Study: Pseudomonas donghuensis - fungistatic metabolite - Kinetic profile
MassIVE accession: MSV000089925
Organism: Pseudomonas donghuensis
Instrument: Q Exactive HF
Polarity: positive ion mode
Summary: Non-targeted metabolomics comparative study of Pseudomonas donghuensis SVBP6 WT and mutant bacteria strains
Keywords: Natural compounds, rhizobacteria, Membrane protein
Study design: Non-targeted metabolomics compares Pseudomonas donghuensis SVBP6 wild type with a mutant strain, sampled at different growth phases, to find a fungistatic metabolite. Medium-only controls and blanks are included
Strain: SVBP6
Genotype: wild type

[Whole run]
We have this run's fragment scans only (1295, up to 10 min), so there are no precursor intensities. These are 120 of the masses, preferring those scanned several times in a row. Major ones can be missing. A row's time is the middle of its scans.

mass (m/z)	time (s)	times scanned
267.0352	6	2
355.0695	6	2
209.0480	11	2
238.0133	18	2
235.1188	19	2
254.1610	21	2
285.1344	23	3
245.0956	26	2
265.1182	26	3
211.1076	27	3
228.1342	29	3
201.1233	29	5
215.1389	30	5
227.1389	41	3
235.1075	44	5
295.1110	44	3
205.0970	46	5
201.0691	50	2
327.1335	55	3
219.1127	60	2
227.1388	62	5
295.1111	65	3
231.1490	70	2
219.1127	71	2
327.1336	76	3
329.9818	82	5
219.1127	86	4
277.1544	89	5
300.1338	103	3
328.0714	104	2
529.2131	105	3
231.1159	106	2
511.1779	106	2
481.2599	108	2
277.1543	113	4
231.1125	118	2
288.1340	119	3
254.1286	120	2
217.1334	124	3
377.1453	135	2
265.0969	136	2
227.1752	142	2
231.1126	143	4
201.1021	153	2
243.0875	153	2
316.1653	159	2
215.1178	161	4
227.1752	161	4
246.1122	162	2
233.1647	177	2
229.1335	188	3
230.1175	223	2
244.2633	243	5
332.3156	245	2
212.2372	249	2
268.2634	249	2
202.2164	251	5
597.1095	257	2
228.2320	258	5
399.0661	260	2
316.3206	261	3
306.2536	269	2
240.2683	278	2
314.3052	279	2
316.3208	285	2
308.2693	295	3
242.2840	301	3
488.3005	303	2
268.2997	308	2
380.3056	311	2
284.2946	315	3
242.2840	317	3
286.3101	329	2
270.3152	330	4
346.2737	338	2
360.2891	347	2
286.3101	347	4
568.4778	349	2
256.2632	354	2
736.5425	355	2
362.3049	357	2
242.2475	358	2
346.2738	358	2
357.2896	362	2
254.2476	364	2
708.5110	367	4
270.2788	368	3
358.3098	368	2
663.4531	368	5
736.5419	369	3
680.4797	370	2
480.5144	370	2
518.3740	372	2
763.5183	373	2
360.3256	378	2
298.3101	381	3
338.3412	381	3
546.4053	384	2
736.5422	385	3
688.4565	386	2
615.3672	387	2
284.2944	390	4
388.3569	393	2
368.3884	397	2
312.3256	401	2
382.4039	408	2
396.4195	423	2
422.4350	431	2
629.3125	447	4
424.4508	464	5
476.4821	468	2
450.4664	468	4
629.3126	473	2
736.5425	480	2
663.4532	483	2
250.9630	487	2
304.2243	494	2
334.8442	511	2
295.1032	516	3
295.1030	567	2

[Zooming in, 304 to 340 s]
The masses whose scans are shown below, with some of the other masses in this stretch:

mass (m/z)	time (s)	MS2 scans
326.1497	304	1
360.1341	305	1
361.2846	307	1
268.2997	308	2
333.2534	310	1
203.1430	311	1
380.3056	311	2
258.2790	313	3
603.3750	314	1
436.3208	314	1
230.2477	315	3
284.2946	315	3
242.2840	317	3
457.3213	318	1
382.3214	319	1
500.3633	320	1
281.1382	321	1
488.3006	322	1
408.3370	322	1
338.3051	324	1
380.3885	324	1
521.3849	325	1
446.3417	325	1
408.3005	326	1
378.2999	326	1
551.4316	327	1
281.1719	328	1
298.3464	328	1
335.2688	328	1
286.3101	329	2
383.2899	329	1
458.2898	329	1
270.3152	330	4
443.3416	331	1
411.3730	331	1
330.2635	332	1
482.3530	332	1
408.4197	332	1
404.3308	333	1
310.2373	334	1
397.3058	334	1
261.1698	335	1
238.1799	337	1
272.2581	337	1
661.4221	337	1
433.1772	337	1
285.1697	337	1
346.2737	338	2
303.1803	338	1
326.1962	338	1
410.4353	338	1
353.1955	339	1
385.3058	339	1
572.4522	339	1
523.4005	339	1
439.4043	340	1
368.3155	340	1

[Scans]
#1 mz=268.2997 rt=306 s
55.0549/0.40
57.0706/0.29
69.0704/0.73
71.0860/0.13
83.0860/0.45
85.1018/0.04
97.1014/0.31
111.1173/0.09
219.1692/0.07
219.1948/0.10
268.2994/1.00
Ion formula C18H38N+; adduct and structure open.
Peak formulas, by exact mass:
  268.2994: C18H38N+ precursor
  111.1173: C8H15+
  97.1014: C7H13+
  85.1018: C6H13+
  83.0860: C6H11+
  71.0860: C5H11+
  69.0704: C5H9+
  57.0706: C4H9+
  55.0549: C4H7+

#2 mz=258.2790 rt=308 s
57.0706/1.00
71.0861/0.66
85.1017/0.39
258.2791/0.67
Ion formula C16H36NO+; adduct and structure open.
Peak formulas, by exact mass:
  258.2791: C16H36NO+ precursor
  85.1017: C6H13+
  71.0861: C5H11+
  57.0706: C4H9+

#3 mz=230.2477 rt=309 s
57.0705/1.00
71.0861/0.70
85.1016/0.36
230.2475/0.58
Ion formula C14H32NO+; adduct and structure open.
Peak formulas, by exact mass:
  230.2475: C14H32NO+ precursor
  85.1016: C6H13+
  71.0861: C5H11+
  57.0705: C4H9+

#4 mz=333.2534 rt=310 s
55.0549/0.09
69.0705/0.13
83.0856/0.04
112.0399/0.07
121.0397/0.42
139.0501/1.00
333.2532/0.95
Ion C20H33N2O2+, likely [M+H]+ of C20H32N2O2; structure open.
Peak formulas, by exact mass:
  333.2532: C20H33N2O2+ precursor
  139.0501: C6H7N2O2+
  121.0397: C6H5N2O+
  112.0399: C5H6NO2+
  83.0856: C6H11+
  69.0705: C5H9+
  55.0549: C4H7+

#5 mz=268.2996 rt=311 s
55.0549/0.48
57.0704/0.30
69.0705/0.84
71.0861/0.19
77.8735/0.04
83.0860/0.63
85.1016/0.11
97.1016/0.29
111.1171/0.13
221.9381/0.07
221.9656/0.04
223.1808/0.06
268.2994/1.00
Ion formula C18H38N+; adduct and structure open.
Peak formulas, by exact mass:
  268.2994: C18H38N+ precursor
  111.1171: C8H15+
  97.1016: C7H13+
  85.1016: C6H13+
  83.0860: C6H11+
  71.0861: C5H11+
  69.0705: C5H9+
  57.0704: C4H9+
  55.0549: C4H7+

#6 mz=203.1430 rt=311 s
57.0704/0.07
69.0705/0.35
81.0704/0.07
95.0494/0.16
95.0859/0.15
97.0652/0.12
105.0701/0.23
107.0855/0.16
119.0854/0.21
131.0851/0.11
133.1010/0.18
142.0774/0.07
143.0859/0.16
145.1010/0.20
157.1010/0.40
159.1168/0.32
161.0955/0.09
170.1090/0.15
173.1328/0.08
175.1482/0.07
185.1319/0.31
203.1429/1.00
Ion formula C14H19O+; adduct and structure open.
Peak formulas, by exact mass:
  203.1429: C14H19O+ precursor
  185.1319: C14H17+
  175.1482: C13H19+
  173.1328: C13H17+
  170.1090: C13H14+•
  161.0955: C11H13O+
  159.1168: C12H15+
  157.1010: C12H13+
  145.1010: C11H13+
  143.0859: C11H11+
  142.0774: C11H10+•
  133.1010: C10H13+
  131.0851: C10H11+
  119.0854: C9H11+
  107.0855: C8H11+
  105.0701: C8H9+
  97.0652: C6H9O+
  95.0859: C7H11+
  95.0494: C6H7O+
  81.0704: C6H9+
  69.0705: C5H9+
  57.0704: C4H9+

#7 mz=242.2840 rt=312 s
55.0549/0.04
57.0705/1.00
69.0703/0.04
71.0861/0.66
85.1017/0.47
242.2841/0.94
Ion formula C16H36N+; adduct and structure open. Class: Organonitrogen compounds.
Peak formulas, by exact mass:
  242.2841: C16H36N+ precursor
  85.1017: C6H13+
  71.0861: C5H11+
  69.0703: C5H9+
  57.0705: C4H9+
  55.0549: C4H7+

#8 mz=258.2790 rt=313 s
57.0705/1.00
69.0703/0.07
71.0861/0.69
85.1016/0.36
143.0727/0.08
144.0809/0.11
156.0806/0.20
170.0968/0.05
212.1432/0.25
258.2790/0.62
Ion formula C16H36NO+; adduct and structure open.
Peak formulas, by exact mass:
  258.2790: C16H36NO+ precursor
  85.1016: C6H13+
  71.0861: C5H11+
  69.0703: C5H9+
  57.0705: C4H9+

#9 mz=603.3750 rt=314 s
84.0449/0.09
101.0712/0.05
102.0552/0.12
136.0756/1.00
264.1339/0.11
Tentative composition C32H51N4O7+.
Peak formulas, by exact mass:
  264.1339: C13H18N3O3+
  136.0756: C8H10NO+
  102.0552: C4H8NO2+
  101.0712: C4H9N2O+
  84.0449: C4H6NO+

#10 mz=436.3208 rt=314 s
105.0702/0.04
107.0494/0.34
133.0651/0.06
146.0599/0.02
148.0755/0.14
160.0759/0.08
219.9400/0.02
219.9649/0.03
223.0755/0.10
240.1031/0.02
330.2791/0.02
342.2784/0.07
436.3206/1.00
Tentative composition C29H42NO2+.
Peak formulas, by exact mass:
  436.3206: C29H42NO2+ precursor
  330.2791: C22H36NO+
  240.1031: C15H14NO2+
  223.0755: C15H11O2+
  160.0759: C10H10NO+
  148.0755: C9H10NO+
  146.0599: C9H8NO+
  133.0651: C9H9O+
  107.0494: C7H7O+
  105.0702: C8H9+

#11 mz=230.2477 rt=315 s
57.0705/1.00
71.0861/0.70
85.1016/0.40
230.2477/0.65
Ion formula C14H32NO+; adduct and structure open.
Peak formulas, by exact mass:
  230.2477: C14H32NO+ precursor
  85.1016: C6H13+
  71.0861: C5H11+
  57.0705: C4H9+

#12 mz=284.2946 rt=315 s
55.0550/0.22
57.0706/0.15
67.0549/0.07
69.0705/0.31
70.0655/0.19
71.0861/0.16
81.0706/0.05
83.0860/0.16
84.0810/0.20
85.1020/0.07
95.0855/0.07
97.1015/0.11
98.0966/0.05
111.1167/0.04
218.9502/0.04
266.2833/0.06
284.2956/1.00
Ion C18H38NO+, likely [M+H]+ of C18H37NO; structure open.
Peak formulas, by exact mass:
  284.2956: C18H38NO+ precursor
  111.1167: C8H15+
  98.0966: C6H12N+
  97.1015: C7H13+
  95.0855: C7H11+
  85.1020: C6H13+
  84.0810: C5H10N+
  83.0860: C6H11+
  81.0706: C6H9+
  71.0861: C5H11+
  70.0655: C4H8N+
  69.0705: C5H9+
  67.0549: C5H7+
  57.0706: C4H9+
  55.0550: C4H7+
Candidates for C18H37NO [M+H]+, with the chance of each:
  N-octadecylidenehydroxylamine, CCCCCCCCCCCCCCCCCC=NO 0.18
  other 0.82

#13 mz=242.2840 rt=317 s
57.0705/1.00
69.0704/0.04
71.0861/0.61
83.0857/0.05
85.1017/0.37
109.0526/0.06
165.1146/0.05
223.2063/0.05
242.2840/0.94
Ion formula C16H36N+; adduct and structure open. Class: Organonitrogen compounds.
Peak formulas, by exact mass:
  242.2840: C16H36N+ precursor
  85.1017: C6H13+
  83.0857: C6H11+
  71.0861: C5H11+
  69.0704: C5H9+
  57.0705: C4H9+

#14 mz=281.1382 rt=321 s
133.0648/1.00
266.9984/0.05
Ion C15H21O5+, likely [M+H]+ of C15H20O5; structure open. Class: Benzene and substituted derivatives.
Peak formulas, by exact mass:
  133.0648: C9H9O+

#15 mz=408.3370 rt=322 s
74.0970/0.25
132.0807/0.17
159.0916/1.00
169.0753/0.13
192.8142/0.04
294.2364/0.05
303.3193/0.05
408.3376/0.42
Fragments with one fitting formula: 159.0916 C10H11N2+, 132.0807 C9H10N+. Commonly read as 159.0916 (tryptophan immonium), though other structures fit. Candidate ion formulas, none certain: C27H42N3+, score 0.34.

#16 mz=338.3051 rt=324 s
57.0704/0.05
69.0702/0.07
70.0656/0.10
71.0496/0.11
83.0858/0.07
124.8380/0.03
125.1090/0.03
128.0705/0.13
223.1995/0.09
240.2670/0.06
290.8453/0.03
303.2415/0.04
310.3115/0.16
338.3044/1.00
Ion formula C21H40NO2+; adduct and structure open.
Peak formulas, by exact mass:
  338.3044: C21H40NO2+ precursor
  310.3115: C20H40NO+
  128.0705: C6H10NO2+
  83.0858: C6H11+
  71.0496: C4H7O+
  70.0656: C4H8N+
  69.0702: C5H9+
  57.0704: C4H9+

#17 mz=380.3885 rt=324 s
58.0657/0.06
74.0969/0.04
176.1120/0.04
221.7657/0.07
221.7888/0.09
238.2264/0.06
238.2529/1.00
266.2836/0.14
Tentative composition C25H50NO+.
Peak formulas, by exact mass:
  266.2836: C18H36N+
  238.2529: C16H32N+
  74.0969: C4H12N+
  58.0657: C3H8N+

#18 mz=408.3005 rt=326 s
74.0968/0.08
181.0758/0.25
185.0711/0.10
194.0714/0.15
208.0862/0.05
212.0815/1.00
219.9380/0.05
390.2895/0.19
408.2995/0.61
Ion formula C26H38N3O+; adduct and structure open.
Peak formulas, by exact mass:
  408.2995: C26H38N3O+ precursor
  212.0815: C12H10N3O+
  208.0862: C13H10N3+
  194.0714: C12H8N3+
  185.0711: C11H9N2O+
  181.0758: C12H9N2+
  74.0968: C4H12N+

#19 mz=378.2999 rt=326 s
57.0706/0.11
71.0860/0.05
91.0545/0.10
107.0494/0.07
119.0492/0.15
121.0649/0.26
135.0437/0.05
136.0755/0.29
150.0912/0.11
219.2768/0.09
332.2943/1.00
Ion formula C23H40NO3+; adduct and structure open.
Peak formulas, by exact mass:
  332.2943: C22H38NO+
  150.0912: C9H12NO+
  136.0755: C8H10NO+
  135.0437: C8H7O2+
  121.0649: C8H9O+
  119.0492: C8H7O+
  107.0494: C7H7O+
  91.0545: C7H7+
  71.0860: C5H11+
  57.0706: C4H9+

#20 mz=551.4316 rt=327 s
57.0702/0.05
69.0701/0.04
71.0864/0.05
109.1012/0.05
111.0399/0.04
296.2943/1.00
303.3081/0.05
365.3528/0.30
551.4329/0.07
Fragments with one fitting formula: 109.1012 C8H13+, 57.0702 C4H9+. Candidate ion formulas, none certain: C34H55N4O2+, score 0.20.

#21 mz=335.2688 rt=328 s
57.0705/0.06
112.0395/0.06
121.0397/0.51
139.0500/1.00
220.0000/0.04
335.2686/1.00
Ion C20H35N2O2+, likely [M+H]+ of C20H34N2O2; structure open. Class: Pyridines and derivatives.
Peak formulas, by exact mass:
  335.2686: C20H35N2O2+ precursor
  139.0500: C6H7N2O2+
  121.0397: C6H5N2O+
  112.0395: C5H6NO2+
  57.0705: C4H9+

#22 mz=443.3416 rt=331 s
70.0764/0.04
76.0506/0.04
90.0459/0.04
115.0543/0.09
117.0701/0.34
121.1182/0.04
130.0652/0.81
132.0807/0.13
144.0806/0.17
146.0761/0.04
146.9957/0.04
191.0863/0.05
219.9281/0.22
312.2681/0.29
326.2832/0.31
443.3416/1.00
Ion C31H43N2+, likely [M+H]+ of C31H42N2; structure open. Class: Indoles and derivatives.
Peak formulas, by exact mass:
  443.3416: C31H43N2+ precursor
  312.2681: C22H34N+
  191.0863: C15H11+
  144.0806: C10H10N+
  132.0807: C9H10N+
  130.0652: C9H8N+
  117.0701: C9H9+
  115.0543: C9H7+
Candidates for C31H42N2 [M+H]+, with the chance of each:
  CCCCCCCCCCCCC(Cc1c[nH]c2ccccc12)Cc1c[nH]c2ccccc12 (in silico) 0.10
  other 0.90

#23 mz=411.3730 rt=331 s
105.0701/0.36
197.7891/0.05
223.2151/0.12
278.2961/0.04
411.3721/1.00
Tentative composition C28H47N2+.
Peak formulas, by exact mass:
  411.3721: C28H47N2+ precursor
  105.0701: C8H9+

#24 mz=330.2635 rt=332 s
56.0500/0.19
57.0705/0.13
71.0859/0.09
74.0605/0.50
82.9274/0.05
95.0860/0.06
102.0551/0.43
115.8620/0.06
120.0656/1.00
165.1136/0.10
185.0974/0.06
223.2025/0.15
Ion C18H36NO4+, likely [M+H]+ of C18H35NO4; structure open.
Peak formulas, by exact mass:
  120.0656: C4H10NO3+
  102.0551: C4H8NO2+
  95.0860: C7H11+
  74.0605: C3H8NO+
  71.0859: C5H11+
  57.0705: C4H9+
  56.0500: C3H6N+
Candidates for C18H35NO4 [M+H]+, with the chance of each:
  2-[2-hydroxyethyl(tetradecanoyl)amino]acetic acid, CCCCCCCCCCCCCC(=O)N(CCO)CC(=O)O 0.43
  Thr-C14:0, CCCCCCCCCCCCCC(=O)NC(C(=O)O)C(C)O 0.05
  other 0.52

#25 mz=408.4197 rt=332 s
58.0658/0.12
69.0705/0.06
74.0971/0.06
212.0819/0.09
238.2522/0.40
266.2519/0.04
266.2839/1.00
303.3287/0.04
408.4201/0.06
Tentative composition C27H54NO+.
Peak formulas, by exact mass:
  408.4201: C27H54NO+ precursor
  266.2839: C18H36N+
  238.2522: C16H32N+
  74.0971: C4H12N+
  69.0705: C5H9+
  58.0658: C3H8N+

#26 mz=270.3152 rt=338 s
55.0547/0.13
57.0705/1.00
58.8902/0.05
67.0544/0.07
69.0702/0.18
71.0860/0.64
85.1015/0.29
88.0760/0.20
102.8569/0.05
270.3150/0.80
Ion formula C18H40N+; adduct and structure open. Class: Organonitrogen compounds.
Peak formulas, by exact mass:
  270.3150: C18H40N+ precursor
  85.1015: C6H13+
  71.0860: C5H11+
  69.0702: C5H9+
  57.0705: C4H9+
  55.0547: C4H7+

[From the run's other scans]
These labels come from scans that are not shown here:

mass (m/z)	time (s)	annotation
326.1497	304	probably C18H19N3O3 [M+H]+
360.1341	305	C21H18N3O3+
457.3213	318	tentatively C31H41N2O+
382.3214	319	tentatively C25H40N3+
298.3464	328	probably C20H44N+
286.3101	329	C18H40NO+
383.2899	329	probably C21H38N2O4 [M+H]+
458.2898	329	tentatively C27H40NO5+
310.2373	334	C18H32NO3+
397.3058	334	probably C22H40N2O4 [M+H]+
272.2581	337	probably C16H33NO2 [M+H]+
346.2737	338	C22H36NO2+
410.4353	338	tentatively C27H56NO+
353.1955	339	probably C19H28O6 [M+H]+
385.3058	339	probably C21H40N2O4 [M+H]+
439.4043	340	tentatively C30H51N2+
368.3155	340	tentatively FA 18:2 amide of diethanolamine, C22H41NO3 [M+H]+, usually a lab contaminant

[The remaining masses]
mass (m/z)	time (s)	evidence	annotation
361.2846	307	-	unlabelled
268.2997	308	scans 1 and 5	C18H38N+
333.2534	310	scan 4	probably C20H32N2O2 [M+H]+
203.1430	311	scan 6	C14H19O+
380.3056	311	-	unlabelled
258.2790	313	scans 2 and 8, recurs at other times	C16H36NO+ (perhaps background, or a peak's tail)
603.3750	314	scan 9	tentatively C32H51N4O7+
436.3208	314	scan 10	tentatively C29H42NO2+
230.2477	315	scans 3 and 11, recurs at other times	C14H32NO+ (perhaps background, or a peak's tail)
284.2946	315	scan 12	probably C18H37NO [M+H]+
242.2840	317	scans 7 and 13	C16H36N+
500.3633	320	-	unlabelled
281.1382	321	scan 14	probably C15H20O5 [M+H]+
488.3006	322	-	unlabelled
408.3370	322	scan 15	unlabelled
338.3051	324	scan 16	C21H40NO2+
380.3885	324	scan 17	tentatively C25H50NO+
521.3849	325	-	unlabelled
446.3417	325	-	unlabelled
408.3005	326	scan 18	C26H38N3O+
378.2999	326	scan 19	C23H40NO3+
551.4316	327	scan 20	unlabelled
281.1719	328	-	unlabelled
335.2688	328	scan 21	probably C20H34N2O2 [M+H]+
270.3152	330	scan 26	C18H40N+
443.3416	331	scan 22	probably C31H42N2 [M+H]+
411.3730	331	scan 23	tentatively C28H47N2+
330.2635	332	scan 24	probably C18H35NO4 [M+H]+
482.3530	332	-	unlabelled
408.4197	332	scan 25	tentatively C27H54NO+
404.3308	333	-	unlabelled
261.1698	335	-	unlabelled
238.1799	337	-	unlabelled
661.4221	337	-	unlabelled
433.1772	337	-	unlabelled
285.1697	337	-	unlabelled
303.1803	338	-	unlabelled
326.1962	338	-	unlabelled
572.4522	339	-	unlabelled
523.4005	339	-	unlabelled